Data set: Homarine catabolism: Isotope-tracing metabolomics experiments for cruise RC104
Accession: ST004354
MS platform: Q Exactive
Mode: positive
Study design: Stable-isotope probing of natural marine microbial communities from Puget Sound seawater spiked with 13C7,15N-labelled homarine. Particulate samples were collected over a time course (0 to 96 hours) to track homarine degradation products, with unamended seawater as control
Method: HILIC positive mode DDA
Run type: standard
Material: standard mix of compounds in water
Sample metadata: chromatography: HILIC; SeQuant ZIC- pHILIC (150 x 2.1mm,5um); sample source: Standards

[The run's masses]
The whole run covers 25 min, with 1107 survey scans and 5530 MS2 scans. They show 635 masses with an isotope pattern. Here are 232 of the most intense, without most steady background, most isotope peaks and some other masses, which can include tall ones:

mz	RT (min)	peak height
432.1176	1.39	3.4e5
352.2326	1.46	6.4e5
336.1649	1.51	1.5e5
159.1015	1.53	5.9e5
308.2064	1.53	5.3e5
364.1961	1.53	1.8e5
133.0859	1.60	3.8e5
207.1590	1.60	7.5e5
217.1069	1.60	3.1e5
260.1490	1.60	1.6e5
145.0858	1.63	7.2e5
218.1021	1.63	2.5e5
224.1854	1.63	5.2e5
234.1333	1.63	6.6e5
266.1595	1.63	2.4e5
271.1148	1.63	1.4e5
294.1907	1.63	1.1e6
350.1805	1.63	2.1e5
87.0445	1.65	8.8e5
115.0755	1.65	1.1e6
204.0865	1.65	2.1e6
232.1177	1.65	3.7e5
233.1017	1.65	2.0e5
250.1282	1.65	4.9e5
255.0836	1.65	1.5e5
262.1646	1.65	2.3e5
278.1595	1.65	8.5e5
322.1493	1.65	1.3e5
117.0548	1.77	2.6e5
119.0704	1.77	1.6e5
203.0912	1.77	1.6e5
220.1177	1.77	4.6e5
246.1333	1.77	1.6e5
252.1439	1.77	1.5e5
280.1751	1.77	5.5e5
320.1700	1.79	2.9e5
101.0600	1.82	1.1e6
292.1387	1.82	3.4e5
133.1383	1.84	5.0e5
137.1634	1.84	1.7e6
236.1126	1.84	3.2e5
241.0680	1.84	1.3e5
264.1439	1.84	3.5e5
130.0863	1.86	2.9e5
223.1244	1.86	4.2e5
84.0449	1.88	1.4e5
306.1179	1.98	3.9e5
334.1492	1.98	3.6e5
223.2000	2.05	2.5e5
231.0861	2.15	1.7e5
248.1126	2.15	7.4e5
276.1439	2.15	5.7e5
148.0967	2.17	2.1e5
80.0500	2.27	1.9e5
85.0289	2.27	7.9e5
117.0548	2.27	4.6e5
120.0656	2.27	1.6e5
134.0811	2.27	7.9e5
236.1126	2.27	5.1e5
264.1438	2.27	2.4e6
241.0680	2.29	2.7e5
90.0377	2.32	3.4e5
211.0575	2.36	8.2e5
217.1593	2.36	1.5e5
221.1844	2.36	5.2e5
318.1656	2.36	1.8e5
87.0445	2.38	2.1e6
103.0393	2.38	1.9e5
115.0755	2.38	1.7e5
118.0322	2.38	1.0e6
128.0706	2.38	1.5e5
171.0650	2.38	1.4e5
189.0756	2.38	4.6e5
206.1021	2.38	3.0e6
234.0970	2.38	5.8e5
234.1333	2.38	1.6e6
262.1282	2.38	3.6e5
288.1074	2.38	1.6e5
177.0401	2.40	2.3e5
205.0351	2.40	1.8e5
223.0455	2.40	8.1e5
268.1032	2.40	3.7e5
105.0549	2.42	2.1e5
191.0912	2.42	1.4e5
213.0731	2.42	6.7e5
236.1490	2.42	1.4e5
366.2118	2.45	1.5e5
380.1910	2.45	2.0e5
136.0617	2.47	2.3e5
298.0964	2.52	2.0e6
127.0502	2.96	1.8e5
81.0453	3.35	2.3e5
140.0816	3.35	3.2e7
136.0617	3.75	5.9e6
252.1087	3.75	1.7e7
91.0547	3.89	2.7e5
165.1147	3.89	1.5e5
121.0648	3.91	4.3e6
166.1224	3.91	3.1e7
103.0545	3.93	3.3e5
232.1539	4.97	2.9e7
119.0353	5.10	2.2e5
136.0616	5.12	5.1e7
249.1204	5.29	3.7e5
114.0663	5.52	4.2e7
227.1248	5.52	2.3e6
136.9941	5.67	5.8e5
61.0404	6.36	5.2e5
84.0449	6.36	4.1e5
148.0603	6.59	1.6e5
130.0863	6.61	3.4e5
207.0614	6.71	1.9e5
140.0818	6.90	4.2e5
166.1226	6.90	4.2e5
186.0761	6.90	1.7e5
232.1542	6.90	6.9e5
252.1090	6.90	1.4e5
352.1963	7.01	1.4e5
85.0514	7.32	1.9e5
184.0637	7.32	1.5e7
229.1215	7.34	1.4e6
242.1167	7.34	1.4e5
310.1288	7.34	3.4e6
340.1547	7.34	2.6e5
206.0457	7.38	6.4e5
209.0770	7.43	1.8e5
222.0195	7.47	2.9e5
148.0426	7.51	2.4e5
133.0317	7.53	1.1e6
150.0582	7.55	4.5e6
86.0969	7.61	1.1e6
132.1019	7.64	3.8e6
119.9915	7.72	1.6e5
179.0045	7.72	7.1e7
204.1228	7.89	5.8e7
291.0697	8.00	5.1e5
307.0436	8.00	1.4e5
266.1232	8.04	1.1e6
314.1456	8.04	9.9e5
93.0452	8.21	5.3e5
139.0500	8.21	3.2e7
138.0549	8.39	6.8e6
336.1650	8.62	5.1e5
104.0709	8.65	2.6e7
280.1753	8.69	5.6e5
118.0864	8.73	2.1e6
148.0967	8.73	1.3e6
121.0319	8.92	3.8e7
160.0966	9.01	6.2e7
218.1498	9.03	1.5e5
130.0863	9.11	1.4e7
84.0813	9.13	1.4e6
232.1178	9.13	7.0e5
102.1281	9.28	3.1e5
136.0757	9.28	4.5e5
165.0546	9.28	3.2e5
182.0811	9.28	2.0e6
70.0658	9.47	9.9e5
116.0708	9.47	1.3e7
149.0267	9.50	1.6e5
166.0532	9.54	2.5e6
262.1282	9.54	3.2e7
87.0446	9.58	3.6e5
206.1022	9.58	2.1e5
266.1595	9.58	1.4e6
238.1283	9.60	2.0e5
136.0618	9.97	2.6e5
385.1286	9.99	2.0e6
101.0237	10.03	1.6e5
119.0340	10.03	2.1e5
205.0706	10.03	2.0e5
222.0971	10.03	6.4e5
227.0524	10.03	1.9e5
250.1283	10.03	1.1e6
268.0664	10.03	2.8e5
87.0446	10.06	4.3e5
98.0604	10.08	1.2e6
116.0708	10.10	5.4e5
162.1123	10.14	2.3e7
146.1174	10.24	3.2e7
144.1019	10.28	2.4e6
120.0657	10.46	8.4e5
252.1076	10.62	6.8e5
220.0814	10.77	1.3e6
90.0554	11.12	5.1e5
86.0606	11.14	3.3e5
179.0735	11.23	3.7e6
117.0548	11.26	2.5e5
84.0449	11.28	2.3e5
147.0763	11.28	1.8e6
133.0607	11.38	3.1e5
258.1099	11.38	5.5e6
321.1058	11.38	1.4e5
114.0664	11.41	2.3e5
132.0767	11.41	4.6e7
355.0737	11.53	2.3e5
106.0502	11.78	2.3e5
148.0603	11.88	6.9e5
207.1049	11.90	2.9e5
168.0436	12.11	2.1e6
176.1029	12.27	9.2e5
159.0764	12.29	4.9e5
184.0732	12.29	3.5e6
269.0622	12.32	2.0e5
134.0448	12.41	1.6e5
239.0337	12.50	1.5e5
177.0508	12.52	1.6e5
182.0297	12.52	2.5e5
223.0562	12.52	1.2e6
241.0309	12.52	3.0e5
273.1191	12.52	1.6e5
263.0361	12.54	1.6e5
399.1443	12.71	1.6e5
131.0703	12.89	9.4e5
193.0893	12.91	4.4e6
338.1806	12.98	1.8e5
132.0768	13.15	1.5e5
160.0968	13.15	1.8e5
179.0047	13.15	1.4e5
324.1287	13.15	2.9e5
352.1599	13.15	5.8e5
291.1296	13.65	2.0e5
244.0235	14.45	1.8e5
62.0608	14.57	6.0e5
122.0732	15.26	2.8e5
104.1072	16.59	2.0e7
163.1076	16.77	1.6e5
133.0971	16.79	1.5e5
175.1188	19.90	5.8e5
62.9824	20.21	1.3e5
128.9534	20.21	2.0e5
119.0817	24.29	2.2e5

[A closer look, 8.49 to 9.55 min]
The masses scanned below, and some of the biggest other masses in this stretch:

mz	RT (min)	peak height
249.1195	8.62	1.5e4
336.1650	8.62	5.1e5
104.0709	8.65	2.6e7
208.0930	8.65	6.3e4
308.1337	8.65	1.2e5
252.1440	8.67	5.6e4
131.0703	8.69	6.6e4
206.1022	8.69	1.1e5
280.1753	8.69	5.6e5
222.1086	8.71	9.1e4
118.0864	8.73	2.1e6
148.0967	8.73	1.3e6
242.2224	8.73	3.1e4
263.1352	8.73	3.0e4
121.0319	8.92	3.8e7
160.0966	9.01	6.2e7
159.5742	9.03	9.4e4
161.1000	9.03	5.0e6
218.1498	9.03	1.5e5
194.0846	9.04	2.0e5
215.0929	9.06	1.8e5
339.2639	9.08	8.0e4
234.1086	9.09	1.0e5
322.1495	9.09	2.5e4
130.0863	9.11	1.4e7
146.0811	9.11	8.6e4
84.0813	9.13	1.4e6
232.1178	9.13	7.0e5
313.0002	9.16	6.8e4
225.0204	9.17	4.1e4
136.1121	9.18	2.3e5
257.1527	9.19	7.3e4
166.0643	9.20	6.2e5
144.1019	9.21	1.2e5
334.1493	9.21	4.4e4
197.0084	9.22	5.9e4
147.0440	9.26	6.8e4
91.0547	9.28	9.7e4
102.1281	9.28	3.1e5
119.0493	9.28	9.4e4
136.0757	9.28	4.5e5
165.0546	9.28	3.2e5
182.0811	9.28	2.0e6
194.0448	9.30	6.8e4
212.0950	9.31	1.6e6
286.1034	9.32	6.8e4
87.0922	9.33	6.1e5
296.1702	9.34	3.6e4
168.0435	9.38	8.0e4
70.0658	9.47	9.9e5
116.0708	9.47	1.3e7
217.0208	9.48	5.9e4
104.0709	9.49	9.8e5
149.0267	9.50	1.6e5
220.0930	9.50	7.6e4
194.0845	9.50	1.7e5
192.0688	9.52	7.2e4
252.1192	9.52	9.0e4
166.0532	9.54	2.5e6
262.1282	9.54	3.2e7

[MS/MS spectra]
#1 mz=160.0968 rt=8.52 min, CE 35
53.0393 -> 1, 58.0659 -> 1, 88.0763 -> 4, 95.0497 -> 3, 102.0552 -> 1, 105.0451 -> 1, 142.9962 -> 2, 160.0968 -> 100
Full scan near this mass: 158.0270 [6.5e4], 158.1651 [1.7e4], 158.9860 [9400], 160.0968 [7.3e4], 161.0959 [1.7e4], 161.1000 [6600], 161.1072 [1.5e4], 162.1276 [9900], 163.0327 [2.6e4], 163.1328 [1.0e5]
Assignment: Assigned ions: 102.0552 C4H8NO2+, 95.0497 C6H7O+, 88.0763 C4H10NO+, 58.0659 C3H8N+. Tentative composition C7H14NO3+.

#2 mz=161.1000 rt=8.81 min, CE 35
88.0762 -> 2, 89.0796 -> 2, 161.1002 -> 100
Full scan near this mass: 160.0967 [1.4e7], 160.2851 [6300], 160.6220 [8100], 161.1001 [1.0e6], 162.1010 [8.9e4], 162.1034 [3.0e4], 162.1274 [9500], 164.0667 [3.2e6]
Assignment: The ion is C7H14NO3+. What was isolated is the M+1 isotope of that ion.

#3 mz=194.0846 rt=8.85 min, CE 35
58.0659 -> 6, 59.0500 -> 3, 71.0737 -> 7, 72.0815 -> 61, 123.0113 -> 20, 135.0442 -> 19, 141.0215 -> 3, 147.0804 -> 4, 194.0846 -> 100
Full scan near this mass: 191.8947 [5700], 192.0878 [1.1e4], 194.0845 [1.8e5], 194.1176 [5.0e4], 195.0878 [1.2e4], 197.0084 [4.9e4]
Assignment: Assigned ions: 123.0113 C3H7O3S+, 72.0815 C4H10N+, 59.0500 C3H7O+, 58.0659 C3H8N+. Tentative composition C7H16NO3S+.

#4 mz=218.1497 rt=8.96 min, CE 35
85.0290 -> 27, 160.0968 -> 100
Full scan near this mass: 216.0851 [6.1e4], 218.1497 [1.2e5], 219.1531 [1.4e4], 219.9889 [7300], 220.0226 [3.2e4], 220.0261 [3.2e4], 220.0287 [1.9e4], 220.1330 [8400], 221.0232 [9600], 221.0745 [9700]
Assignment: Formula candidates: C9H20N3O3+, score 0.81. Under C9H20N3O3+: peaks explained: 160.0968 C7H14NO3+, 85.0290 C4H5O2+.

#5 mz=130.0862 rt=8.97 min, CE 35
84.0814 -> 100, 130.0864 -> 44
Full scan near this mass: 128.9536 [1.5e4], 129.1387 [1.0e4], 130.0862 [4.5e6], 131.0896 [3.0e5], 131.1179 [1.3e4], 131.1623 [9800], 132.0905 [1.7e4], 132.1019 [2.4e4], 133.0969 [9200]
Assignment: Ion C6H12NO2+, likely [M+H]+ of C6H11NO2; structure open. This scan alone may not settle the call.
Chance of each structure for C6H11NO2 [M+H]+:
  Pipecolic acid, O=C(O)C1CCCCN1: 10%
  other: 90%

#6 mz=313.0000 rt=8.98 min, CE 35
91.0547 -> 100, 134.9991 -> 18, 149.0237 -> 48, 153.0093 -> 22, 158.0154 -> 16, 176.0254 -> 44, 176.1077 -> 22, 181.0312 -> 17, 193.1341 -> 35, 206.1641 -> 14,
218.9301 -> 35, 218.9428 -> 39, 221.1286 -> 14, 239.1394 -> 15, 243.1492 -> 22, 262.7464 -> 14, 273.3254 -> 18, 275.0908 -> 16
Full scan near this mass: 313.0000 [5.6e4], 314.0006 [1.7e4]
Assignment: Low-mass fragments fit 91.0547 C7H7+. Often a marker: 91.0547 (benzyl or tropylium); isomers are possible.

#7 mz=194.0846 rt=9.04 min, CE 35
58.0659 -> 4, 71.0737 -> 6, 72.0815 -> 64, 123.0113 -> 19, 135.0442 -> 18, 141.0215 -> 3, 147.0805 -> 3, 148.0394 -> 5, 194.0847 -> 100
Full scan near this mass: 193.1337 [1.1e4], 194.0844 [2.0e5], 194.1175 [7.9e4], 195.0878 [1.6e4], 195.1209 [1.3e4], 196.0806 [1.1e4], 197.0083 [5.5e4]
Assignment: Fragment formulas: 123.0113 C3H7O3S+, 72.0815 C4H10N+, 58.0659 C3H8N+. Tentative composition C7H16NO3S+.

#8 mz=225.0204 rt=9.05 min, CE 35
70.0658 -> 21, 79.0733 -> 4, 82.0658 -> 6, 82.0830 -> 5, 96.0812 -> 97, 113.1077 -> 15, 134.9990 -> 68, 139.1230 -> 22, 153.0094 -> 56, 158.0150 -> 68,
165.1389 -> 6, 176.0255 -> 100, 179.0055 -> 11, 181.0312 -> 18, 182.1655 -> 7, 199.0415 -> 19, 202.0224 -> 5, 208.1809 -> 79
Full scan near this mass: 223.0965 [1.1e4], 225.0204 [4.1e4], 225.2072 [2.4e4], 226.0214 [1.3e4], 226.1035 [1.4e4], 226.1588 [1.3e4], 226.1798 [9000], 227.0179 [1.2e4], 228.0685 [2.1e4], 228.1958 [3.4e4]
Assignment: Precursor loses CO2 to 181.0312.

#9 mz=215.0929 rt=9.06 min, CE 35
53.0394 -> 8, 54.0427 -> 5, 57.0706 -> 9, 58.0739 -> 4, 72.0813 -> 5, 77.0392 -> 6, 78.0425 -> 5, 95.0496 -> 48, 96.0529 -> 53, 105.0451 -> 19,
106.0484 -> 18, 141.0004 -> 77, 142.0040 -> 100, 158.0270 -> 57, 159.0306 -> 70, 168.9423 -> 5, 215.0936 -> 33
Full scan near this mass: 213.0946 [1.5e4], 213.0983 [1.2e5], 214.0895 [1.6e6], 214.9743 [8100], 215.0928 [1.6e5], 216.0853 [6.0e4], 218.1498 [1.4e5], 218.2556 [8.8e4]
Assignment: Precursor loses C4H8 to 159.0306. Low-mass fragments fit 105.0451 C6H5N2+, 95.0496 C6H7O+, 77.0392 C6H5+.

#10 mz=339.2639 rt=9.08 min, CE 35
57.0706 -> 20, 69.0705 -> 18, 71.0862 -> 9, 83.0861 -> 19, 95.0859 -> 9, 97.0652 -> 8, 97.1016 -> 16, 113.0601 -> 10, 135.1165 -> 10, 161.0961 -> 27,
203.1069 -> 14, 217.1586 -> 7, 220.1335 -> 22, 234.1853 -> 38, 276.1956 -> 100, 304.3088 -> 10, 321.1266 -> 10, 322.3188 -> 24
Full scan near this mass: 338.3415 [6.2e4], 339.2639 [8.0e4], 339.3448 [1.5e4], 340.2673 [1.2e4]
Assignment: Low-mass fragments fit 161.0961 C11H13O+, 113.0601 C6H9O2+, 97.1016 C7H13+, 83.0861 C6H11+, 69.0705 C5H9+.

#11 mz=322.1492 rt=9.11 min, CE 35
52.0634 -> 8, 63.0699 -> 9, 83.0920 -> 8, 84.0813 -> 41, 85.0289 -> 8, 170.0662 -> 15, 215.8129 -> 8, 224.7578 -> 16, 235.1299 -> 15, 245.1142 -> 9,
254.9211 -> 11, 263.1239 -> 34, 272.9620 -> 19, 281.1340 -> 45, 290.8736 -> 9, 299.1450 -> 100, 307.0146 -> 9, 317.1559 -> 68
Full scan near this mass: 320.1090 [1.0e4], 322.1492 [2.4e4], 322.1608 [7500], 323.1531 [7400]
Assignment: Low-mass fragments fit 85.0289 C4H5O2+, 84.0813 C5H10N+. Often a marker: 84.0813 (lysine or pipecolate immonium); isomers are possible.

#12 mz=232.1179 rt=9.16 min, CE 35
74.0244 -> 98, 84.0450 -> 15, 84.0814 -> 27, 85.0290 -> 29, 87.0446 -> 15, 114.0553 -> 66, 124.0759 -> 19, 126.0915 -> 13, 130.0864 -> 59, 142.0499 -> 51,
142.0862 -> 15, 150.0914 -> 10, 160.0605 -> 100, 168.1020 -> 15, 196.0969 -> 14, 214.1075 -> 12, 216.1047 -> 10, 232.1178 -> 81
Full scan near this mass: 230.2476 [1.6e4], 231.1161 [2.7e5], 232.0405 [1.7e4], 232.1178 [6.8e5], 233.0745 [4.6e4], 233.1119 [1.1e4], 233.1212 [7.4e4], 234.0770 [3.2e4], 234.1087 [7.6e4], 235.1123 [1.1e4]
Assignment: Assigned ions: 160.0605 C6H10NO4+, 74.0244 C2H4NO2+. The ion is C10H18NO5+.

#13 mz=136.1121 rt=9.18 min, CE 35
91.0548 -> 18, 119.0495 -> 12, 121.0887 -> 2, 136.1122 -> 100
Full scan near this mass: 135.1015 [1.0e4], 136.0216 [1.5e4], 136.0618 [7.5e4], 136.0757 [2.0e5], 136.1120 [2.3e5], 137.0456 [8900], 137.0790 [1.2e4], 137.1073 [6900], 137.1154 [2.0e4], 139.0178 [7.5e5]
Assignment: The ion is C9H14N+.

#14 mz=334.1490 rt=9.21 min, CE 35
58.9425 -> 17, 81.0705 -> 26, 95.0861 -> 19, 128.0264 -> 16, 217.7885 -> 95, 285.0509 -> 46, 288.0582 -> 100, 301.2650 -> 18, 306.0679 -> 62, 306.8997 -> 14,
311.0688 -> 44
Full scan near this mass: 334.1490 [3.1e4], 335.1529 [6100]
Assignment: Low-mass fragments fit 95.0861 C7H11+, 81.0705 C6H9+.

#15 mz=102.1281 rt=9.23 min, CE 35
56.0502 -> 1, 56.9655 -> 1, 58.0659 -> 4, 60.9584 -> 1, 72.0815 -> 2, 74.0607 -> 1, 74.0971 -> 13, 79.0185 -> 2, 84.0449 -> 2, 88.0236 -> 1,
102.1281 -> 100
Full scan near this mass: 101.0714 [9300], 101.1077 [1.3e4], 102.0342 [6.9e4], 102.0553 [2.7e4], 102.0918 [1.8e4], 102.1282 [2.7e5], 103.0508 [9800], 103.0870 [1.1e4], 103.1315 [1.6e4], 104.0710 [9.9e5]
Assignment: Fragment formulas: 74.0971 C4H12N+, 72.0815 C4H10N+, 58.0659 C3H8N+. [M+H]+ of C6H15N, probably Triethylamine, CCN(CC)CC. Likely class: Organonitrogen compounds.
Chance of each structure for C6H15N [M+H]+:
  Triethylamine, CCN(CC)CC: 79%
  other: 21%

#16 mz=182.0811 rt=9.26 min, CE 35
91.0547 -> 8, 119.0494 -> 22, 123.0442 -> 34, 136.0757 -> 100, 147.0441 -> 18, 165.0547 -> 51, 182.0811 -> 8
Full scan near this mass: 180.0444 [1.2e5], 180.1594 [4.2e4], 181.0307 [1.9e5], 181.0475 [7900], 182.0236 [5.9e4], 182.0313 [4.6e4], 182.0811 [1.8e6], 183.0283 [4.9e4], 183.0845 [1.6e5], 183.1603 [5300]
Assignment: Fragment formulas: 165.0547 C9H9O3+, 136.0757 C8H10NO+. [M+H]+ of C9H11NO3: Tyrosine, NC(Cc1ccc(O)cc1)C(=O)O.
Chance of each structure for C9H11NO3 [M+H]+:
  Tyrosine, NC(Cc1ccc(O)cc1)C(=O)O: 91%
  other: 9%

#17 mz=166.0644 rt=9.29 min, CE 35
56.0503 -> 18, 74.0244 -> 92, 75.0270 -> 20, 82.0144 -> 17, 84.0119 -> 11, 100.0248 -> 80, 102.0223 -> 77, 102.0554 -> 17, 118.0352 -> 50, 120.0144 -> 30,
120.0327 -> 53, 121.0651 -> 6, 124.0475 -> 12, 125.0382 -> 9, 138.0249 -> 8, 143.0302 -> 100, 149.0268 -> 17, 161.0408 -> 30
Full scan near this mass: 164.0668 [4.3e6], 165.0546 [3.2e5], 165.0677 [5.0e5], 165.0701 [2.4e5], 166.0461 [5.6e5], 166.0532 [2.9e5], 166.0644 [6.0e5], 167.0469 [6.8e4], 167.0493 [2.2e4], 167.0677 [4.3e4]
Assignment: Low-mass fragments fit 121.0651 C8H9O+, 102.0554 C4H8NO2+, 74.0244 C2H4NO2+. The spectrum may be mixed.

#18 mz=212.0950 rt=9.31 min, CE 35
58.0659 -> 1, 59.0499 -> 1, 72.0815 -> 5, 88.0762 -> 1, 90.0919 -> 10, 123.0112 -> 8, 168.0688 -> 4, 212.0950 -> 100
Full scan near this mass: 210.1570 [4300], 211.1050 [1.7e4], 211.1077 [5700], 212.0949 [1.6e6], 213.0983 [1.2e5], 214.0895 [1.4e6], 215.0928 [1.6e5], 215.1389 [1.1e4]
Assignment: Peaks explained: 168.0688 C5H14NO3S+, 123.0112 C3H7O3S+, 90.0919 C4H12NO+, 72.0815 C4H10N+. The ion is C7H18NO4S+.

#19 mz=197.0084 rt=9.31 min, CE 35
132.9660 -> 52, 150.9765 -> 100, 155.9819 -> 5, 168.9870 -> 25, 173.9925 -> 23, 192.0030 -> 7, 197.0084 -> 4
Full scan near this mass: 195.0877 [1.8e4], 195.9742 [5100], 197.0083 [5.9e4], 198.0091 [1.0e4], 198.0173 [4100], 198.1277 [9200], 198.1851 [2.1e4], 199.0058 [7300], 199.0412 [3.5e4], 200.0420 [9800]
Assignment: Reads as inorganic or metal-containing ion.

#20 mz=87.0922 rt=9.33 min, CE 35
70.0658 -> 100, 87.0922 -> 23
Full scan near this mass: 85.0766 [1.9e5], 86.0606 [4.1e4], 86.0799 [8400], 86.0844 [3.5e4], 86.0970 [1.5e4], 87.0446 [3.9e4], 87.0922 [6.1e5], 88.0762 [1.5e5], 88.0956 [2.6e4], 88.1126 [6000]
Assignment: Ion C4H11N2+, likely [M+H]+ of C4H10N2; structure open.

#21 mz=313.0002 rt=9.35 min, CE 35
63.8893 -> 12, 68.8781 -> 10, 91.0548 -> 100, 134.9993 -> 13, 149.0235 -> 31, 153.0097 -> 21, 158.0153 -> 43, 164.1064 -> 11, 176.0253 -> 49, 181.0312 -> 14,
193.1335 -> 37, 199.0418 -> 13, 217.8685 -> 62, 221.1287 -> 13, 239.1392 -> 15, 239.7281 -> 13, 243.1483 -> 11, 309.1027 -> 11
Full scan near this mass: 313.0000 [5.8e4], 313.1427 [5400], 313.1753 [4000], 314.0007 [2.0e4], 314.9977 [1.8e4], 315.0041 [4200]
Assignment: Low-mass fragments fit 149.0235 C8H5O3+, 91.0548 C7H7+. Often a marker: 149.0235 (phthalate), 91.0548 (benzyl or tropylium); isomers are possible.

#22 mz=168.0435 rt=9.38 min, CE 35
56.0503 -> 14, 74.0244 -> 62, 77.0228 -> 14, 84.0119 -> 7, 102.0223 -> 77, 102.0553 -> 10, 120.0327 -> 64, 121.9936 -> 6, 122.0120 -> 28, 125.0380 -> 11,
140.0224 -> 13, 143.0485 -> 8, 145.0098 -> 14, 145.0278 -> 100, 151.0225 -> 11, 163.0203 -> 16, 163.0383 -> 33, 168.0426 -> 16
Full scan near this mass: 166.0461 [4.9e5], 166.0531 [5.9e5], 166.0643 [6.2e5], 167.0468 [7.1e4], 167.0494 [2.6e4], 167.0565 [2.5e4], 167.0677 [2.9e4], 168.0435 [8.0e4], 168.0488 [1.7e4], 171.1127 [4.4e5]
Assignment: Precursor loses HNCO to 125.0380. Low-mass fragments fit 102.0553 C4H8NO2+, 74.0244 C2H4NO2+.

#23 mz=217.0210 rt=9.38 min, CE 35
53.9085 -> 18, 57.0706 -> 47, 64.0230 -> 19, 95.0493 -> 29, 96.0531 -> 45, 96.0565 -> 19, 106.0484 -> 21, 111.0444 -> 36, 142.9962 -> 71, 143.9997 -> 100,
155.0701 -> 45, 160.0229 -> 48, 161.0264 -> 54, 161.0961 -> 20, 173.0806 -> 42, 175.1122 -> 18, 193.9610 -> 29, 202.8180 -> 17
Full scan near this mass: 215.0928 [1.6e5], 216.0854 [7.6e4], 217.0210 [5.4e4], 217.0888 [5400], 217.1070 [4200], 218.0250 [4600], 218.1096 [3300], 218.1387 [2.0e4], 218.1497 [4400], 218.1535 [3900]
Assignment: Unknown.

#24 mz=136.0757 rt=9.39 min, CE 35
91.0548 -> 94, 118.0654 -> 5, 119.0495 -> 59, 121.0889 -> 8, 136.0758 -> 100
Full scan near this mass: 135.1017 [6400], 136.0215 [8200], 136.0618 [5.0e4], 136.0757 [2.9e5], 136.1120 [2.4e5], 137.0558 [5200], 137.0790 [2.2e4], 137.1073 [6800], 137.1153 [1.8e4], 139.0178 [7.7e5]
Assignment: Elutes with scan 16, which has this ion among its fragments, so it may be a piece formed before the scan. From this scan alone: Assigned ions: 119.0495 C8H7O+, 118.0654 C8H8N+, 91.0548 C7H7+. The ion is C8H10NO+.

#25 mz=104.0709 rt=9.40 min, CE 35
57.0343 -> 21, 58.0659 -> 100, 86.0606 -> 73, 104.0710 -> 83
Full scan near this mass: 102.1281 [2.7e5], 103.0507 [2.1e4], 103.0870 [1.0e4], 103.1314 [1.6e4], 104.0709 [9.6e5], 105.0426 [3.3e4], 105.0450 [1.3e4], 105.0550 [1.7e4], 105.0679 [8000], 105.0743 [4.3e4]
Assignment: Assigned ions: 86.0606 C4H8NO+, 58.0659 C3H8N+, 57.0343 C3H5O+. [M+H]+ of C4H9NO2; a weak lead is 3-aminoisobutanoic acid, CC(CN)C(=O)O or something close to it.
Chance of each structure for C4H9NO2 [M+H]+:
  3-aminoisobutanoic acid, CC(CN)C(=O)O: 35%
  other: 65%

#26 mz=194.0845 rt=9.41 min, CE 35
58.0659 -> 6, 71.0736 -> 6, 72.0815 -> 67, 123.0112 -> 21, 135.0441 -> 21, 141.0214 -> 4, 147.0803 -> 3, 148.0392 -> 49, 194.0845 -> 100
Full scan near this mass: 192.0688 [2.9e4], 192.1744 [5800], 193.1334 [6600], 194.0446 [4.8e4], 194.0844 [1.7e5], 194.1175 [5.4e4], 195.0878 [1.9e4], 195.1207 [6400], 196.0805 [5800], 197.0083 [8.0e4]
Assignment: Tentative composition C7H16NO3S+.

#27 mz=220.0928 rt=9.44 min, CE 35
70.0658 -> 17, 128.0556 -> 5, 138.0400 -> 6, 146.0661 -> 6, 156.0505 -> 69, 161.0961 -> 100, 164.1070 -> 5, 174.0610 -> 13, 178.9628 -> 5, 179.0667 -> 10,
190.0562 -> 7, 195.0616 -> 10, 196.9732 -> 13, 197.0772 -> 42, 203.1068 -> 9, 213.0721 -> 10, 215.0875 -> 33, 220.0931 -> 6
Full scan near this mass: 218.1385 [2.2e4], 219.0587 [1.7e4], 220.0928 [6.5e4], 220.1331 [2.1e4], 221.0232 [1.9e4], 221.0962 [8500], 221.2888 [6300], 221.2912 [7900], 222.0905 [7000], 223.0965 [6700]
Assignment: Low-mass fragments fit 161.0961 C11H13O+.

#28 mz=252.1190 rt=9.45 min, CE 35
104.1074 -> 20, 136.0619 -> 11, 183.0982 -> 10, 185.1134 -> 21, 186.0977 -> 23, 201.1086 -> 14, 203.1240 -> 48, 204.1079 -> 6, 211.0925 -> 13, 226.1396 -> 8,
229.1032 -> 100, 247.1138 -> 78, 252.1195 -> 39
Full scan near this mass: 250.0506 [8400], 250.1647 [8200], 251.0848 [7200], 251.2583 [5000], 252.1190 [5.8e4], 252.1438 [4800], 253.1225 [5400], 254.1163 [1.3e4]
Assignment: Low-mass fragments fit 136.0619 C5H6N5+.

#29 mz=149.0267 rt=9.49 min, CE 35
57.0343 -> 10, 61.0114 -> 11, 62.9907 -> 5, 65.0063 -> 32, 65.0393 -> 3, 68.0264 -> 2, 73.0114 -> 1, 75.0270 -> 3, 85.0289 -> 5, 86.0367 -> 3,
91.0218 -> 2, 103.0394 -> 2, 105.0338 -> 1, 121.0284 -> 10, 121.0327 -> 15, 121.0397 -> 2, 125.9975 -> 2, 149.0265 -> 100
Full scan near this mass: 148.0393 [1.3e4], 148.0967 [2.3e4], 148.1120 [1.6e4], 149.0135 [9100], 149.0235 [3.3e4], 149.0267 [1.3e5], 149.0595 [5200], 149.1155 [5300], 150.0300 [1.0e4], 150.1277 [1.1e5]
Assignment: Peaks explained: 121.0327 C4H9O2S+, 65.0063 CH5OS+, 61.0114 C2H5S+, 57.0343 C3H5O+. The ion is C5H9O3S+.

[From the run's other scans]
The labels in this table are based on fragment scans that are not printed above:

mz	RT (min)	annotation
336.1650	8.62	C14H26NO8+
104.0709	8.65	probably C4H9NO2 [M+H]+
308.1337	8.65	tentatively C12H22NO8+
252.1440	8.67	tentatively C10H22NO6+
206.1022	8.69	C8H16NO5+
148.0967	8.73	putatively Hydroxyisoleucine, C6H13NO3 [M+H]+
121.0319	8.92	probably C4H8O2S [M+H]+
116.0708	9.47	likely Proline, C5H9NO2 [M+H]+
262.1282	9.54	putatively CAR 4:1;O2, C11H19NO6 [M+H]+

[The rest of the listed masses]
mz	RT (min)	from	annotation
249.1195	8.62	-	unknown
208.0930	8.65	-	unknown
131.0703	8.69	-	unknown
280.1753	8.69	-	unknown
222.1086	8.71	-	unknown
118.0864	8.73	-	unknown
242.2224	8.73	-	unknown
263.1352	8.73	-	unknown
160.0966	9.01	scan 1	tentatively C7H14NO3+
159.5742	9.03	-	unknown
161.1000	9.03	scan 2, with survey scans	probably an isotope peak of 160.0966
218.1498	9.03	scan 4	unknown
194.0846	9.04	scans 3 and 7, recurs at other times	tentatively C7H16NO3S+ (perhaps background, or a peak's tail)
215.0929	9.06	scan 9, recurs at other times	unknown (perhaps background, or a peak's tail)
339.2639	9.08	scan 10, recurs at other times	unknown (perhaps background, or a peak's tail)
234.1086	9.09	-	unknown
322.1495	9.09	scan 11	unknown
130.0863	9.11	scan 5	probably C6H11NO2 [M+H]+
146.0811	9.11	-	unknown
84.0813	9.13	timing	probably an in-source fragment of the molecule that gives 130.0863 (C6H11NO2)
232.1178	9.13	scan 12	C10H18NO5+
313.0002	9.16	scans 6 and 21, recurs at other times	unknown (perhaps background, or a peak's tail)
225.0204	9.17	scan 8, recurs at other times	unknown (perhaps background, or a peak's tail)
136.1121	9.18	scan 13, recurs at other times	C9H14N+ (perhaps background, or a peak's tail)
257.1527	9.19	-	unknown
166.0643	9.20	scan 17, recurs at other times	unknown (perhaps background, or a peak's tail)
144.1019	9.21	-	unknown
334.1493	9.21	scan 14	unknown
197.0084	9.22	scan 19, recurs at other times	probably an inorganic or metal-containing ion (perhaps background, or a peak's tail)
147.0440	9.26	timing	probably an in-source fragment of the molecule that gives 182.0811 (Tyrosine)
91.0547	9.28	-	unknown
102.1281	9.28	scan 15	likely Triethylamine, C6H15N [M+H]+, usually a lab contaminant
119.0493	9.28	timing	probably an in-source fragment of the molecule that gives 182.0811 (Tyrosine)
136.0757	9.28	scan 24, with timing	C8H10NO+, probably an in-source fragment of the molecule that gives 182.0811 (Tyrosine)
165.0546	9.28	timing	probably [M+H-NH3]+ of the molecule that gives 182.0811 (Tyrosine)
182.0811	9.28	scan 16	Tyrosine, C9H11NO3 [M+H]+
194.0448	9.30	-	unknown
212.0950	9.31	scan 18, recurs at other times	C7H18NO4S+ (perhaps background, or a peak's tail)
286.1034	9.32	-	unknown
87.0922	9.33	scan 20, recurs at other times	probably C4H10N2 [M+H]+ (perhaps background, or a peak's tail)
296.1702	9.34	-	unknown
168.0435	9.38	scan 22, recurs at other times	unknown (perhaps background, or a peak's tail)
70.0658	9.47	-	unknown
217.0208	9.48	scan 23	unknown
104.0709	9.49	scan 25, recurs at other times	tentatively 3-aminoisobutanoic acid or an isomer, C4H9NO2 [M+H]+ (perhaps background, or a peak's tail)
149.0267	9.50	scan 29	C5H9O3S+
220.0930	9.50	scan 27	unknown
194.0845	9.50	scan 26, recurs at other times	tentatively C7H16NO3S+ (perhaps background, or a peak's tail)
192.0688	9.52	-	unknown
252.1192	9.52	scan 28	unknown
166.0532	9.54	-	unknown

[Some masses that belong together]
- At 9.11 min, 2 masses probably come from one molecule, C6H11NO2: 130.0863 [M+H]+ and 84.0813 fragment.
- At 9.28 min, 5 masses probably come from one molecule, Tyrosine (C9H11NO3): 182.0811 [M+H]+, 165.0546 [M+H-NH3]+, 119.0493 fragment, 136.0757 fragment and 147.0440 fragment.